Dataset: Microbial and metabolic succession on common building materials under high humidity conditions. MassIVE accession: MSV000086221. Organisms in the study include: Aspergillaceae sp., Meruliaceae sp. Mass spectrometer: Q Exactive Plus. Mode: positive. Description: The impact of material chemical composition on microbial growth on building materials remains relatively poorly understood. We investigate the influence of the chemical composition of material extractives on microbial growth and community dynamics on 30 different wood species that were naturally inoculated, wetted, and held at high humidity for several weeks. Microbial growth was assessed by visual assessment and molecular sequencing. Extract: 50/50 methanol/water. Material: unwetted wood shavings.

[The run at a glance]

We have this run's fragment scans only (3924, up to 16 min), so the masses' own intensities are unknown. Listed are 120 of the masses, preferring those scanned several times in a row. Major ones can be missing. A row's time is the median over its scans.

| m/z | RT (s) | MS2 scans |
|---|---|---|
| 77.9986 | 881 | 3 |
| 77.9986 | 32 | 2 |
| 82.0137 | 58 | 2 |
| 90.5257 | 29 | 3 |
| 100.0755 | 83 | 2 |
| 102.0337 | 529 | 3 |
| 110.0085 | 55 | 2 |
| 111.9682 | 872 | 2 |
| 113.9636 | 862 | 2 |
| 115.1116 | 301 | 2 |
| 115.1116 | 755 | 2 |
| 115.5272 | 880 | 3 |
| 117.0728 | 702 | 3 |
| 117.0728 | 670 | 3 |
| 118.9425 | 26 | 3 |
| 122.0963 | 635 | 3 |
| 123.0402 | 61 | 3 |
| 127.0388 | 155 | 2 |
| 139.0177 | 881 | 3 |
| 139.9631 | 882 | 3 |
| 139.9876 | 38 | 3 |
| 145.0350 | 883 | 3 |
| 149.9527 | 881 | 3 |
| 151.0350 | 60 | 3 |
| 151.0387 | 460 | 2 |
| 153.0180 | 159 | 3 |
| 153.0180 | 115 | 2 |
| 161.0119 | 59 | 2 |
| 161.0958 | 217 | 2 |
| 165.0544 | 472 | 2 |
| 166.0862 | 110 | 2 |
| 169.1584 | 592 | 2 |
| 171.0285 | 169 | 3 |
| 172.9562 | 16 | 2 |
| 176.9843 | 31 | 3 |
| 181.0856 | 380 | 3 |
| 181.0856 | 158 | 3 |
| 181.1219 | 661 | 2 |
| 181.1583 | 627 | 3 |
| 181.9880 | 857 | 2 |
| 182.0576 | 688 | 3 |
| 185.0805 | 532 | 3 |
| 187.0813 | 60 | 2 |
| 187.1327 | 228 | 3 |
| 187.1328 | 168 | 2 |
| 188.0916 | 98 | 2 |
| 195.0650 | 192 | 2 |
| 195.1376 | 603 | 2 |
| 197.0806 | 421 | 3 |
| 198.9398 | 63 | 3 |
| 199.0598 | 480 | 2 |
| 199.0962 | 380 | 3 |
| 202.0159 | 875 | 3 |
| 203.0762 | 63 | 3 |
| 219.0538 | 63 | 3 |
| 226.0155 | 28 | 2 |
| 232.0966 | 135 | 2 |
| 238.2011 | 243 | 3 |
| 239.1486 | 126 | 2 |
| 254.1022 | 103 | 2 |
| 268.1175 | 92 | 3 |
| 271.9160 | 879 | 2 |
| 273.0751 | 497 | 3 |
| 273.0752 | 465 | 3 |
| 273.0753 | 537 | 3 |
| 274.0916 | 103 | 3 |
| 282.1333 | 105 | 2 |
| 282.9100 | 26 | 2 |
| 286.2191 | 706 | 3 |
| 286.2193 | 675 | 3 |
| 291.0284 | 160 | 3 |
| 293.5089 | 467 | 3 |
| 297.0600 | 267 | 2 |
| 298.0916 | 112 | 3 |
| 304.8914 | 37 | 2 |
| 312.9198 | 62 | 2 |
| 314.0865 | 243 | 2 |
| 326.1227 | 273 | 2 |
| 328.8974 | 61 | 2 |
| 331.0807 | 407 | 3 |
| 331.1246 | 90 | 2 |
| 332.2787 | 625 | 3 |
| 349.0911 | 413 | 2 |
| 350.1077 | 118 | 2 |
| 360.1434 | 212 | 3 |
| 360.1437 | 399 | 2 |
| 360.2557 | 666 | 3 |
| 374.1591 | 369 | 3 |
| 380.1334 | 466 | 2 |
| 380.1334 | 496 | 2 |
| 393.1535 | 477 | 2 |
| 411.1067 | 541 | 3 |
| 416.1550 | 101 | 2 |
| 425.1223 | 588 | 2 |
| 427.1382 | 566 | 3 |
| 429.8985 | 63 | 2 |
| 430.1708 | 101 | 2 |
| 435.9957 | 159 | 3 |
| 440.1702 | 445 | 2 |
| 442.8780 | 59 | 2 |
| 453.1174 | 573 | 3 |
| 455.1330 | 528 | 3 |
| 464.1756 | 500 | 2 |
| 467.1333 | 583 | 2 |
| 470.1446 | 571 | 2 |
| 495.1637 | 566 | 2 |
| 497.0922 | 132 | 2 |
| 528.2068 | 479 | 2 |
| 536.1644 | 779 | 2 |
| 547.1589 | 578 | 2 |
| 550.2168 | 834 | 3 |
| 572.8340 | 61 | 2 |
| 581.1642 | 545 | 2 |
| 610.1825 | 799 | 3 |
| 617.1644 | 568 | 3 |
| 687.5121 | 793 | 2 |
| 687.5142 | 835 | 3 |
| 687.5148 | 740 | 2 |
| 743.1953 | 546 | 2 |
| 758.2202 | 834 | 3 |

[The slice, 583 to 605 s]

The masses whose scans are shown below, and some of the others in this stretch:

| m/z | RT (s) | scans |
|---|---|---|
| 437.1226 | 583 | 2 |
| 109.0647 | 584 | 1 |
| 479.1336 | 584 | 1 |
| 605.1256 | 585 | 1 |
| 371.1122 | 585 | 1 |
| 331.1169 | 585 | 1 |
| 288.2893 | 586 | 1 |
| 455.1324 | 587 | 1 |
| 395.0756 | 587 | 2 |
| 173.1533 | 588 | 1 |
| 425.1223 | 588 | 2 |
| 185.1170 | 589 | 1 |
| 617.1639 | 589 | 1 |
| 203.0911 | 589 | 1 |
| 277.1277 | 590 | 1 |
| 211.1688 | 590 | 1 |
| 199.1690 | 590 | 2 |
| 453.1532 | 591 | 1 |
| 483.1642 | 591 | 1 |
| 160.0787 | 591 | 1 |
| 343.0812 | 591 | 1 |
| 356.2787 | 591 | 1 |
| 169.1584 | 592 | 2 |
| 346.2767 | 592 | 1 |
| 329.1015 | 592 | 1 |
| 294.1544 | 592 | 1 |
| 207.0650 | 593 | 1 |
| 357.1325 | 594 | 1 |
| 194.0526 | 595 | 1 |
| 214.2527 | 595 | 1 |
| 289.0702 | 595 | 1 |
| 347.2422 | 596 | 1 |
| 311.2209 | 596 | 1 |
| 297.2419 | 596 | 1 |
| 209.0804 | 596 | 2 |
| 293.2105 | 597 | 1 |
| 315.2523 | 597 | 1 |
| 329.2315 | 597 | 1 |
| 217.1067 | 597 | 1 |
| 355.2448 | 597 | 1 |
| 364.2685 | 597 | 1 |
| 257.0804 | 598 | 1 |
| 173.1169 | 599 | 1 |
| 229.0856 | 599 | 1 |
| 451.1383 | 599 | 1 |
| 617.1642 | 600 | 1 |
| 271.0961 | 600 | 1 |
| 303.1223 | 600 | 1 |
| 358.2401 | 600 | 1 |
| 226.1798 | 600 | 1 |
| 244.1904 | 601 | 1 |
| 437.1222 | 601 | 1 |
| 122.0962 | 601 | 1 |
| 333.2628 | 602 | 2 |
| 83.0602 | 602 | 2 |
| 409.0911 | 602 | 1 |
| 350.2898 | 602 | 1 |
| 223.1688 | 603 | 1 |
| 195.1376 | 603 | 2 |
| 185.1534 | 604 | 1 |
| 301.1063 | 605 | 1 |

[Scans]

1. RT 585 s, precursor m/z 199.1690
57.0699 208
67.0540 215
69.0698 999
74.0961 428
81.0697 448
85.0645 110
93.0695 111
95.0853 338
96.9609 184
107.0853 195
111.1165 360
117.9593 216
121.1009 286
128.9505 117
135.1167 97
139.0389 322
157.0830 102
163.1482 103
C12H23O2+; most likely C12H22O2 as [M+H]+. No structure assigned. Confidence 0.90.
Peak assignments: 57.0699 = C4H9+; 67.0540 = C5H7+; 69.0698 = C5H9+; 81.0697 = C6H9+; 85.0645 = C5H9O+; 93.0695 = C7H9+; 95.0853 = C7H11+; 107.0853 = C8H11+; 111.1165 = C8H15+; 121.1009 = C9H13+; 135.1167 = C10H15+; 163.1482 = C12H19+

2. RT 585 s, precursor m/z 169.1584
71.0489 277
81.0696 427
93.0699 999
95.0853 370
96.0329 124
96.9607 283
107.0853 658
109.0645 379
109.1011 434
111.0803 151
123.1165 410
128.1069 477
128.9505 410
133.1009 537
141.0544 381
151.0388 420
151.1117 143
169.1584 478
C11H21O+; most likely C11H20O as [M+H]+. No structure assigned. Some main peaks are unassigned, so the spectrum may be mixed.

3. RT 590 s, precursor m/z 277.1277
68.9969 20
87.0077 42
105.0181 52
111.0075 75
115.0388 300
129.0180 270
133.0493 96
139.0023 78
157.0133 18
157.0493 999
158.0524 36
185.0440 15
Triethyl citrate, C12H20O7, [M+H]+, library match (level 2). SMILES C(C(=O)OCC)C(O)(CC(=O)OCC)C(=O)OCC.
Peak assignments: 68.9969 = C3HO2+; 87.0077 = C3H3O3+; 105.0181 = C3H5O4+; 111.0075 = C5H3O3+; 115.0388 = C5H7O3+; 129.0180 = C5H5O4+; 133.0493 = C5H9O4+; 157.0493 = C7H9O4+

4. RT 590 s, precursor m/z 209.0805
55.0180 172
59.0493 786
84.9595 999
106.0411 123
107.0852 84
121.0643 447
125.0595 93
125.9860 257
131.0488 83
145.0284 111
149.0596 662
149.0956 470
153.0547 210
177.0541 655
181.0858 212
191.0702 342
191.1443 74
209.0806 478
The ion is C11H13O4+. Confidence 1.00.
Peak assignments: 55.0180 = C3H3O+; 59.0493 = C3H7O+; 106.0411 = C7H6O+•; 107.0852 = C8H11+; 121.0643 = C8H9O+; 125.0595 = C7H9O2+; 131.0488 = C9H7O+; 145.0284 = C9H5O2+; 149.0596 = C9H9O2+; 153.0547 = C8H9O3+; 177.0541 = C10H9O3+; 181.0858 = C10H13O3+; 191.0702 = C11H11O3+; 209.0806 = precursor
Structure candidates for C11H12O4 [M+H]+, most likely first: 0.19 Sinapaldehyde, COc1cc(C=CC=O)cc(OC)c1O; 0.06 Methyl ferulate, COC(=O)C=Cc1ccc(O)c(OC)c1; 0.75 none of these

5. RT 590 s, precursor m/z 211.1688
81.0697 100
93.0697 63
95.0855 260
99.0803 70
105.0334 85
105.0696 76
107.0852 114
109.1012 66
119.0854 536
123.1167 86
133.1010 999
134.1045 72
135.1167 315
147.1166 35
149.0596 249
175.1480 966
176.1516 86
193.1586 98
C13H23O2+; most likely C13H22O2 as [M+H]+. No structure assigned. Confidence 0.92.
Peak assignments: 81.0697 = C6H9+; 93.0697 = C7H9+; 95.0855 = C7H11+; 99.0803 = C6H11O+; 105.0696 = C8H9+; 107.0852 = C8H11+; 109.1012 = C8H13+; 123.1167 = C9H15+; 133.1010 = C10H13+; 135.1167 = C10H15+; 175.1480 = C13H19+; 193.1586 = C13H21O+

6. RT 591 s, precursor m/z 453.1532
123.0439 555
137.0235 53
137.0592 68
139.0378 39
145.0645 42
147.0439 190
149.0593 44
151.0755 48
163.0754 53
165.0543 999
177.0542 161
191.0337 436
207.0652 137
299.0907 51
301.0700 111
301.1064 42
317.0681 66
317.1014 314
Ranked ion formulas (unconfirmed): C25H25O8+, score 0.78. If C25H25O8+: fragments: 317.1014 C17H17O6+, 301.1064 C17H17O5+, 301.0700 C16H13O6+, 299.0907 C17H15O5+, 207.0652 C11H11O4+, 191.0337 C10H7O4+, 177.0542 C10H9O3+, 165.0543 C9H9O3+, 163.0754 C10H11O2+, 151.0755 C9H11O2+, 149.0593 C9H9O2+, 147.0439 C9H7O2+, 145.0645 C10H9O+, 137.0592 C8H9O2+, 137.0235 C7H5O3+, 123.0439 C7H7O2+.

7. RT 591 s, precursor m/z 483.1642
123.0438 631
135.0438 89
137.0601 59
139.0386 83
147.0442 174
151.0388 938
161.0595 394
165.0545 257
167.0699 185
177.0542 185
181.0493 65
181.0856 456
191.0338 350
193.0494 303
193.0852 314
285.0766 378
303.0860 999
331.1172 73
C26H27O9+; most likely C26H26O9 as [M+H]+. No structure assigned. Confidence 0.87.
Peak assignments: 123.0438 = C7H7O2+; 135.0438 = C8H7O2+; 137.0601 = C8H9O2+; 139.0386 = C7H7O3+; 147.0442 = C9H7O2+; 151.0388 = C8H7O3+; 161.0595 = C10H9O2+; 165.0545 = C9H9O3+; 167.0699 = C9H11O3+; 177.0542 = C10H9O3+; 181.0493 = C9H9O4+; 181.0856 = C10H13O3+; 191.0338 = C10H7O4+; 193.0494 = C10H9O4+; 193.0852 = C11H13O3+; 303.0860 = C16H15O6+; 331.1172 = C18H19O6+

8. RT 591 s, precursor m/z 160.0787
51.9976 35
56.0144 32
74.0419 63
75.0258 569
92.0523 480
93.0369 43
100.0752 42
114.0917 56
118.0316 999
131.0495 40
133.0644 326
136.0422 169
Tentative composition C7H14NOS+. Confidence 0.57.
Peak assignments: 75.0258 = C3H7S+; 92.0523 = C3H10NS+; 93.0369 = C3H9OS+; 100.0752 = C5H10NO+; 114.0917 = C6H12NO+; 118.0316 = C4H8NOS+

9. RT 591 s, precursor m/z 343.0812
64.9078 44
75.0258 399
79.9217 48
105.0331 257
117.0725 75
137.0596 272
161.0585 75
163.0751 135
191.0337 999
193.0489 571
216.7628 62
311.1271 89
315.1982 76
Tentative composition C18H15O7+. Confidence 0.75.
Peak assignments: 105.0331 = C7H5O+; 137.0596 = C8H9O2+; 161.0585 = C10H9O2+; 163.0751 = C10H11O2+; 191.0337 = C10H7O4+; 193.0489 = C10H9O4+
Structure candidates for C18H14O7 [M+H]+, most likely first: 0.14 COc1cc(C2CC(=O)Oc3cc4c(cc32)OCO4)cc2c1OCO2; 0.86 none of these

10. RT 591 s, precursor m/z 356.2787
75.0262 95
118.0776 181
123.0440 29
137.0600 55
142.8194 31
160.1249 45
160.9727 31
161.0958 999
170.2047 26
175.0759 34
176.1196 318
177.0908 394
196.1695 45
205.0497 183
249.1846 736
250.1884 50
Tentatively 1,4-bis(2-tert-butylperoxypropan-2-yl)benzene, CC(C)(C)OOC(C)(C)c1ccc(C(C)(C)OOC(C)(C)C)cc1 (C20H34O4, [M+NH4]+). Confidence 0.55.
Peak assignments: 118.0776 = C9H10+•; 137.0600 = C8H9O2+; 161.0958 = C11H13O+; 176.1196 = C12H16O+•; 177.0908 = C11H13O2+; 196.1695 = C12H22NO+
Structure candidates for C20H34O4 [M+NH4]+, most likely first: 0.55 1,4-bis(2-tert-butylperoxypropan-2-yl)benzene, CC(C)(C)OOC(C)(C)c1ccc(C(C)(C)OOC(C)(C)C)cc1; 0.45 none of these

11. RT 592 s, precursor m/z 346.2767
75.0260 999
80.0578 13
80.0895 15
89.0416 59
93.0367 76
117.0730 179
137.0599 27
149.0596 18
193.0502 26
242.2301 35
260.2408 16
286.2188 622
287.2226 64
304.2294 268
Precursor loses C3H6 to 304.2294. Ranked ion formulas (unconfirmed): C19H40NO2S+, score 0.37.

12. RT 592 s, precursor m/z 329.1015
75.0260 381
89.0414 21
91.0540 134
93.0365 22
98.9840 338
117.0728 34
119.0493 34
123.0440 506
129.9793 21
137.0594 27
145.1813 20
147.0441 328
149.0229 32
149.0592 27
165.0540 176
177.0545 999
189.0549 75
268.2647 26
The ion is C18H17O6+. Confidence 0.94.
Peak assignments: 91.0540 = C7H7+; 123.0440 = C7H7O2+; 147.0441 = C9H7O2+; 165.0540 = C9H9O3+; 177.0545 = C10H9O3+; 189.0549 = C11H9O3+

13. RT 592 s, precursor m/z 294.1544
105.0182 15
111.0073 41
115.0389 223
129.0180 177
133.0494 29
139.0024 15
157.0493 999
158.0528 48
[M+NH4]+ of C12H20O7, probably Triethyl citrate, CCOC(=O)CC(O)(CC(=O)OCC)C(=O)OCC. Confidence 0.88.
Peak assignments: 111.0073 = C5H3O3+; 115.0389 = C5H7O3+; 129.0180 = C5H5O4+; 157.0493 = C7H9O4+
Structure candidates for C12H20O7 [M+NH4]+, most likely first: 0.88 Triethyl citrate, CCOC(=O)CC(O)(CC(=O)OCC)C(=O)OCC; 0.12 none of these

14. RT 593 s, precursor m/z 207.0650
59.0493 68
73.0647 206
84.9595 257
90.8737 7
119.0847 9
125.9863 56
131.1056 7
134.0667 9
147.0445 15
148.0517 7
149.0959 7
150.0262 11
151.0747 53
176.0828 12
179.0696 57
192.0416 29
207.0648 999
C11H11O4+; most likely C11H10O4 as [M+H]+. No structure assigned.

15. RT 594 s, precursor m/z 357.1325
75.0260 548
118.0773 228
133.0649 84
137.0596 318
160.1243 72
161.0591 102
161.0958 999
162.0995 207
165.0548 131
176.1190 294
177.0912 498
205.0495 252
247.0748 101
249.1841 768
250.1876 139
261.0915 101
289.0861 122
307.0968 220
C20H21O6+; most likely C20H20O6 as [M+H]+. No structure assigned. Confidence 0.80.
Peak assignments: 118.0773 = C9H10+•; 133.0649 = C9H9O+; 137.0596 = C8H9O2+; 161.0591 = C10H9O2+; 161.0958 = C11H13O+; 165.0548 = C9H9O3+; 176.1190 = C12H16O+•; 177.0912 = C11H13O2+; 205.0495 = C11H9O4+; 247.0748 = C17H11O2+; 261.0915 = C18H13O2+; 289.0861 = C19H13O3+; 307.0968 = C19H15O4+
Structure candidates for C20H20O6 [M+H]+, most likely first: 0.22 Balanophonin, COc1cc(C2Oc3c(OC)cc(C=CC=O)cc3C2CO)ccc1O; 0.04 Acutissimalignan b, COc1cc(C=C2C(=O)OCC2Cc2ccc(O)c(OC)c2)ccc1O; 0.03 Conidendrin, COc1cc(C2c3cc(O)c(OC)cc3CC3C(=O)OCC32)ccc1O; 0.03 COc1cc2c(cc1O)-c1c(OC)cc(C=CC=O)cc1C(CO)C2O; 0.68 none of these

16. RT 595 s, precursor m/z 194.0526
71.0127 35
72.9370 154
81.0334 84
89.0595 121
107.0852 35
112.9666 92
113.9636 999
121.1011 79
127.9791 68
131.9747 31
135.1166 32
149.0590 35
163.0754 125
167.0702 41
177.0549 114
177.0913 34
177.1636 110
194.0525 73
Fragments with one fitting formula: 89.0595 C4H9O2+.

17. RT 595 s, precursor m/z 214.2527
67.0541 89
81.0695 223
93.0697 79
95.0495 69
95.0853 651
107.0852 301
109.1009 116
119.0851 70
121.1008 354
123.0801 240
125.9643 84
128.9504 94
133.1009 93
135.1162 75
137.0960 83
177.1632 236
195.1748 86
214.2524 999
The ion is C14H32N+.

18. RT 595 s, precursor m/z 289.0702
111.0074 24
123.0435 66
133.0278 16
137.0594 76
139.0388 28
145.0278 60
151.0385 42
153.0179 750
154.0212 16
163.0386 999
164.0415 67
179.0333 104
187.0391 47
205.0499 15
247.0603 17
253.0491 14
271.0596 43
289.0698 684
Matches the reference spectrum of Eriodictyol. Formula C15H12O6, ion [M+H]+, structure O=C1CC(c2ccc(O)c(O)c2)Oc2cc(O)cc(O)c21. Ambiguous: 3-(3,4-Dihydroxyphenyl)-1-(2,4,6-trihydroxyphenyl)prop-2-en-1-one (O=C(C=Cc1ccc(O)c(O)c1)c1c(O)cc(O)cc1O) fits too.
Peak assignments: 111.0074 = C5H3O3+; 123.0435 = C7H7O2+; 133.0278 = C8H5O2+; 137.0594 = C8H9O2+; 139.0388 = C7H7O3+; 145.0278 = C9H5O2+; 151.0385 = C8H7O3+; 153.0179 = C7H5O4+; 163.0386 = C9H7O3+; 179.0333 = C9H7O4+; 187.0391 = C11H7O3+; 205.0499 = C11H9O4+; 247.0603 = C13H11O5+; 253.0491 = C15H9O4+; 271.0596 = C15H11O5+; 289.0698 = precursor

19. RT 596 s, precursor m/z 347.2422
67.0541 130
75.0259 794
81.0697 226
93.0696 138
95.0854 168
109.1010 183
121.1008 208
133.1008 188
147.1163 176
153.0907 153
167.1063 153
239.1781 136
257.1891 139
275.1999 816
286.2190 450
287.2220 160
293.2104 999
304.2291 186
C18H35O6+; most likely C18H34O6 as [M+H]+. No structure assigned. Confidence 0.99.
Peak assignments: 67.0541 = C5H7+; 81.0697 = C6H9+; 93.0696 = C7H9+; 95.0854 = C7H11+; 109.1010 = C8H13+; 121.1008 = C9H13+; 133.1008 = C10H13+; 147.1163 = C11H15+; 153.0907 = C9H13O2+; 167.1063 = C10H15O2+; 257.1891 = C18H25O+; 275.1999 = C18H27O2+; 293.2104 = C18H29O3+
Structure candidates for C18H34O6 [M+H]+, most likely first: 0.18 Phloionic acid, O=C(O)CCCCCCCC(O)C(O)CCCCCCCC(=O)O; 0.82 none of these

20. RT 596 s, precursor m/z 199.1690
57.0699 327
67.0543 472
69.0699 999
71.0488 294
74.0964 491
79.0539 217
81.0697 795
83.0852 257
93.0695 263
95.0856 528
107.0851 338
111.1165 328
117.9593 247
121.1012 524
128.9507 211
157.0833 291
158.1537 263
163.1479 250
C12H23O2+; most likely C12H22O2 as [M+H]+. No structure assigned. Confidence 0.92.
Peak assignments: 57.0699 = C4H9+; 67.0543 = C5H7+; 69.0699 = C5H9+; 71.0488 = C4H7O+; 79.0539 = C6H7+; 81.0697 = C6H9+; 83.0852 = C6H11+; 93.0695 = C7H9+; 95.0856 = C7H11+; 107.0851 = C8H11+; 111.1165 = C8H15+; 121.1012 = C9H13+; 163.1479 = C12H19+

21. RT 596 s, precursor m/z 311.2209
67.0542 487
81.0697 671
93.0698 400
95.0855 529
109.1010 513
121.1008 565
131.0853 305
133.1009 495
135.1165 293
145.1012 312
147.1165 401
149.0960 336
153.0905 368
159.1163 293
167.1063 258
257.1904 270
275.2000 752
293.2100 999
Elutes with scan 19, and together they fit one molecule, C18H34O6, as [M+H]+ there and [M+H-2H2O]+ here. So this ion is probably C18H31O4+.
Peak assignments: 67.0542 = C5H7+; 81.0697 = C6H9+; 93.0698 = C7H9+; 95.0855 = C7H11+; 109.1010 = C8H13+; 121.1008 = C9H13+; 131.0853 = C10H11+; 133.1009 = C10H13+; 135.1165 = C10H15+; 145.1012 = C11H13+; 147.1165 = C11H15+; 149.0960 = C10H13O+; 153.0905 = C9H13O2+; 159.1163 = C12H15+; 167.1063 = C10H15O2+; 257.1904 = C18H25O+; 275.2000 = C18H27O2+; 293.2100 = C18H29O3+

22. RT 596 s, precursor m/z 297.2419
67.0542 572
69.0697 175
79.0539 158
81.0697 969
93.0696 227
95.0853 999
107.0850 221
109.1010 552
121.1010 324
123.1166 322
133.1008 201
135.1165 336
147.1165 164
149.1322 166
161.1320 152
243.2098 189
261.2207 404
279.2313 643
Tentatively the lipid FA 18:1;O2 (C18H34O4, [M+H-H2O]+). Confidence 0.55.
Peak assignments: 67.0542 = C5H7+; 69.0697 = C5H9+; 79.0539 = C6H7+; 81.0697 = C6H9+; 93.0696 = C7H9+; 95.0853 = C7H11+; 107.0850 = C8H11+; 109.1010 = C8H13+; 121.1010 = C9H13+; 123.1166 = C9H15+; 133.1008 = C10H13+; 135.1165 = C10H15+; 147.1165 = C11H15+; 149.1322 = C11H17+; 161.1320 = C12H17+; 243.2098 = C18H27+; 261.2207 = C18H29O+; 279.2313 = C18H31O2+

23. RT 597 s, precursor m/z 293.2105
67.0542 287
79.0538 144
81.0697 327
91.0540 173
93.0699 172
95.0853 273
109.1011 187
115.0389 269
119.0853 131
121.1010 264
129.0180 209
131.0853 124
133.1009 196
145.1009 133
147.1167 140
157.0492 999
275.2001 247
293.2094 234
The ion is C18H29O3+. Confidence 1.00.
Peak assignments: 67.0542 = C5H7+; 79.0538 = C6H7+; 81.0697 = C6H9+; 91.0540 = C7H7+; 93.0699 = C7H9+; 95.0853 = C7H11+; 109.1011 = C8H13+; 115.0389 = C5H7O3+; 119.0853 = C9H11+; 121.1010 = C9H13+; 131.0853 = C10H11+; 133.1009 = C10H13+; 145.1009 = C11H13+; 147.1167 = C11H15+; 275.2001 = C18H27O2+; 293.2094 = precursor

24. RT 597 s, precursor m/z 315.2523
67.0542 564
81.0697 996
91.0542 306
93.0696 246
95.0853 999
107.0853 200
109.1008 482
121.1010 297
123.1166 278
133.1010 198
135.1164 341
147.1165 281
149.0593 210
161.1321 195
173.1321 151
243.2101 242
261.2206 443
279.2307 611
Elutes with scan 22, and together they fit one molecule, C18H34O4, as [M+H-H2O]+ there and [M+H]+ here. Tentatively the lipid FA 18:1;O2 (C18H34O4, [M+H]+). Confidence 0.53.
Peak assignments: 67.0542 = C5H7+; 81.0697 = C6H9+; 91.0542 = C7H7+; 93.0696 = C7H9+; 95.0853 = C7H11+; 107.0853 = C8H11+; 109.1008 = C8H13+; 121.1010 = C9H13+; 123.1166 = C9H15+; 133.1010 = C10H13+; 135.1164 = C10H15+; 147.1165 = C11H15+; 161.1321 = C12H17+; 173.1321 = C13H17+; 243.2101 = C18H27+; 261.2206 = C18H29O+; 279.2307 = C18H31O2+

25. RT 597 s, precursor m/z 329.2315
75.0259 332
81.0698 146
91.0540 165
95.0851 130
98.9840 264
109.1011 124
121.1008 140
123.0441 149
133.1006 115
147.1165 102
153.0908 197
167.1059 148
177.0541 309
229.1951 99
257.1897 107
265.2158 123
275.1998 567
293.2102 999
The ion is C18H33O5+. Confidence 1.00.
Peak assignments: 81.0698 = C6H9+; 91.0540 = C7H7+; 95.0851 = C7H11+; 109.1011 = C8H13+; 121.1008 = C9H13+; 123.0441 = C7H7O2+; 133.1006 = C10H13+; 147.1165 = C11H15+; 153.0908 = C9H13O2+; 167.1059 = C10H15O2+; 229.1951 = C17H25+; 257.1897 = C18H25O+; 265.2158 = C17H29O2+; 275.1998 = C18H27O2+; 293.2102 = C18H29O3+

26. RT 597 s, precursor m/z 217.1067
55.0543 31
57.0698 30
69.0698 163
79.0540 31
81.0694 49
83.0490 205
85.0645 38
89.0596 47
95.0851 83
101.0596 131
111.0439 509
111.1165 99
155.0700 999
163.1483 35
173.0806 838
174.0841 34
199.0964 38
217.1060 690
[M+H]+ of C10H16O5; a weak lead is Lactone G (AA-DEG), O=C1CCCCC(=O)OCCOCCO1 or something close to it. Confidence 0.66.
Peak assignments: 69.0698 = C5H9+; 81.0694 = C6H9+; 83.0490 = C5H7O+; 89.0596 = C4H9O2+; 95.0851 = C7H11+; 101.0596 = C5H9O2+; 111.0439 = C6H7O2+; 111.1165 = C8H15+; 155.0700 = C8H11O3+; 173.0806 = C8H13O4+; 217.1060 = precursor
Structure candidates, most likely first: 0.46 Lactone G (AA-DEG), O=C1CCCCC(=O)OCCOCCO1 as [M+H]+; 0.07 bis(2-hydroxyethyl) hexanedioate, O=C(CCCCC(=O)OCCO)OCCO as [M+H-H2O]+; 0.06 6-[2-(2-hydroxyethoxy)ethoxy]-6-oxohexanoic acid, O=C(O)CCCCC(=O)OCCOCCO as [M+H-H2O]+; 0.41 none of these

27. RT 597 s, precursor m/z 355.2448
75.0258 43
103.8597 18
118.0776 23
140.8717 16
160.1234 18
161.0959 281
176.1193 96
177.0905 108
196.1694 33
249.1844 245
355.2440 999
C18H36NaO5+; most likely C18H36O5 as [M+Na]+. No structure assigned. Another ion of the same compound would help confirm this. Confidence 0.89.
Peak assignments: 161.0959 = C11H13O+; 176.1193 = C12H16O+•; 249.1844 = C16H25O2+; 355.2440 = precursor

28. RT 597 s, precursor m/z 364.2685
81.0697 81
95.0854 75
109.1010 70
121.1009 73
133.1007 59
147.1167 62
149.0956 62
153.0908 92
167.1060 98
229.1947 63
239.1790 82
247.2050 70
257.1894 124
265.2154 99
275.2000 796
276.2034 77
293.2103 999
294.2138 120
Comes out with scan 19, and together they fit one molecule, C18H34O6, as [M+H]+ there and [M+NH4]+ here. So this ion is probably C18H38NO6+.
Peak assignments: 81.0697 = C6H9+; 95.0854 = C7H11+; 109.1010 = C8H13+; 121.1009 = C9H13+; 133.1007 = C10H13+; 147.1167 = C11H15+; 149.0956 = C10H13O+; 153.0908 = C9H13O2+; 167.1060 = C10H15O2+; 229.1947 = C17H25+; 247.2050 = C17H27O+; 265.2154 = C17H29O2+; 275.2000 = C18H27O2+; 293.2103 = C18H29O3+

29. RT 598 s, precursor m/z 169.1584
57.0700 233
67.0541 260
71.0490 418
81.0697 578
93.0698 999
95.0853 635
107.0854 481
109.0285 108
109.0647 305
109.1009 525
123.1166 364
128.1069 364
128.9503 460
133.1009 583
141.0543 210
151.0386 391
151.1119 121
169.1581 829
C11H21O+; most likely C11H20O as [M+H]+. No structure assigned.

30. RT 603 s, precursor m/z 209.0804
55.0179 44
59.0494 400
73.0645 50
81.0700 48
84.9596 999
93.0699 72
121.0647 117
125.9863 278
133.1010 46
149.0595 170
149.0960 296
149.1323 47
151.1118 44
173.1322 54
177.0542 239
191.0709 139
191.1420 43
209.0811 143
Tentative composition C11H13O4+. Confidence 0.90.
Peak assignments: 55.0179 = C3H3O+; 59.0494 = C3H7O+; 73.0645 = C4H9O+; 81.0700 = C6H9+; 93.0699 = C7H9+; 121.0647 = C8H9O+; 149.0595 = C9H9O2+; 177.0542 = C10H9O3+; 191.0709 = C11H11O3+; 209.0811 = precursor

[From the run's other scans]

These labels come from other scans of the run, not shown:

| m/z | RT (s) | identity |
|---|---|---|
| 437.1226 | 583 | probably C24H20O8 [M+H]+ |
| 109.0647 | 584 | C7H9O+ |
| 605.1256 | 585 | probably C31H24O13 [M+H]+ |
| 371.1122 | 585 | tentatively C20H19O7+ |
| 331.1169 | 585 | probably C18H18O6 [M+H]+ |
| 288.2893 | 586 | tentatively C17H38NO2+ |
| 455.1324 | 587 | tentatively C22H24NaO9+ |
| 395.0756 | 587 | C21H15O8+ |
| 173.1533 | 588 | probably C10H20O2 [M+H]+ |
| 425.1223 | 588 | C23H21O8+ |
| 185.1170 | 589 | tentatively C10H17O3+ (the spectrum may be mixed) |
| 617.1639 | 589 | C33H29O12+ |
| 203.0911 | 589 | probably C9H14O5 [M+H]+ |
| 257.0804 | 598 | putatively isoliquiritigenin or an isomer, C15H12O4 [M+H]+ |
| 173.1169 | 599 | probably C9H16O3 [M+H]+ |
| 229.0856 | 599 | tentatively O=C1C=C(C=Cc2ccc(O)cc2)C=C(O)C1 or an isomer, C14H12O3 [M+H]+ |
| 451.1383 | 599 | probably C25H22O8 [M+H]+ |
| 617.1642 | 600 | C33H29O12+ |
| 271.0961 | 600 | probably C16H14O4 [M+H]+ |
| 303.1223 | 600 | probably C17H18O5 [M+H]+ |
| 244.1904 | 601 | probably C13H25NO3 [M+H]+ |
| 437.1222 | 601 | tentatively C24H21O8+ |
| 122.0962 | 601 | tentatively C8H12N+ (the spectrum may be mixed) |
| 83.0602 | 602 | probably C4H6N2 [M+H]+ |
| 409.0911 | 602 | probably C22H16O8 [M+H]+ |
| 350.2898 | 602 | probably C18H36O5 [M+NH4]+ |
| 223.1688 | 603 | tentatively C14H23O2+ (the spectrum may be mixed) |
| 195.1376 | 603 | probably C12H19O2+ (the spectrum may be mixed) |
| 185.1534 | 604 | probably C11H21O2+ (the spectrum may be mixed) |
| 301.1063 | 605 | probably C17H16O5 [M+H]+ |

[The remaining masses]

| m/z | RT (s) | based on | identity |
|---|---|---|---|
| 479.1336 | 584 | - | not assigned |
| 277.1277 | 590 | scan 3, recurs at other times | putatively Triethyl citrate, C12H20O7 [M+H]+, usually a lab contaminant (perhaps background, or a peak's tail) |
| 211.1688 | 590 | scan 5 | probably C13H22O2 [M+H]+ |
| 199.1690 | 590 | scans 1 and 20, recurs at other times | probably C12H22O2 [M+H]+ (perhaps background, or a peak's tail) |
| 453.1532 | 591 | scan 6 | not assigned |
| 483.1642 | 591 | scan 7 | probably C26H26O9 [M+H]+ |
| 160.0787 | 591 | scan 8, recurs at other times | tentatively C7H14NOS+ (perhaps background, or a peak's tail) |
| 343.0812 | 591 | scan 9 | tentatively C18H15O7+ |
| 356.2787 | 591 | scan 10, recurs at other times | tentatively 1,4-bis(2-tert-butylperoxypropan-2-yl)benzene, C20H34O4 [M+NH4]+, usually a lab contaminant (perhaps background, or a peak's tail) |
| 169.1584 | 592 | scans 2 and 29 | probably C11H20O [M+H]+ (the spectrum may be mixed) |
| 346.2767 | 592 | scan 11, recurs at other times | not assigned (perhaps background, or a peak's tail) |
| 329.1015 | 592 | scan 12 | C18H17O6+ |
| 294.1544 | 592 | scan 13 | likely Triethyl citrate, C12H20O7 [M+NH4]+, usually a lab contaminant |
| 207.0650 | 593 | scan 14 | probably C11H10O4 [M+H]+ |
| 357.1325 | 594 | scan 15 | probably C20H20O6 [M+H]+ |
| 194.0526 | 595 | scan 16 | not assigned |
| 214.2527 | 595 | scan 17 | probably C14H32N+ |
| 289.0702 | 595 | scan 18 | putatively Eriodictyol or an isomer, C15H12O6 [M+H]+ |
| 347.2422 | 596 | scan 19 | probably C18H34O6 [M+H]+ |
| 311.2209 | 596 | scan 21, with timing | probably [M+H-2H2O]+ of the molecule that gives 347.2422 (C18H34O6) |
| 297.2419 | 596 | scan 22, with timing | probably [M+H-H2O]+ of the molecule that gives 315.2523 (tentatively FA 18:1;O2) |
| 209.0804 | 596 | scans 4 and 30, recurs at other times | C11H13O4+ (perhaps background, or a peak's tail) |
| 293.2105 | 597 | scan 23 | C18H29O3+ |
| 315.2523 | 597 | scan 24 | tentatively FA 18:1;O2, C18H34O4 [M+H]+ |
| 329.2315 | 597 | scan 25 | C18H33O5+ |
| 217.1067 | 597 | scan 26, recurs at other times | tentatively Lactone G (AA-DEG) or an isomer, C10H16O5 [M+H]+, usually a lab contaminant (perhaps background, or a peak's tail) |
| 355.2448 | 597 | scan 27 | probably C18H36O5 [M+Na]+ |
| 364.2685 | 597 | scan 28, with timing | probably [M+NH4]+ of the molecule that gives 347.2422 (C18H34O6) |
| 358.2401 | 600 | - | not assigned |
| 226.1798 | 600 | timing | probably [M+H-H2O]+ of the molecule that gives 244.1904 (C13H25NO3) |
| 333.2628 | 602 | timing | probably [M+H]+ of the molecule that gives 355.2448 (C18H36O5) |

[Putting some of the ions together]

- At 596 s, 3 masses probably come from one molecule, C18H34O6: 347.2422 [M+H]+, 364.2685 [M+NH4]+ and 311.2209 [M+H-2H2O]+.
- At 597 s, 2 masses probably come from one molecule, tentatively FA 18:1;O2 (C18H34O4): 315.2523 [M+H]+ and 297.2419 [M+H-H2O]+.
- At 597 s, 2 masses probably come from one molecule, C18H36O5: 355.2448 [M+Na]+ and 333.2628 [M+H]+.
- At 601 s, 2 masses probably come from one molecule, C13H25NO3: 244.1904 [M+H]+ and 226.1798 [M+H-H2O]+.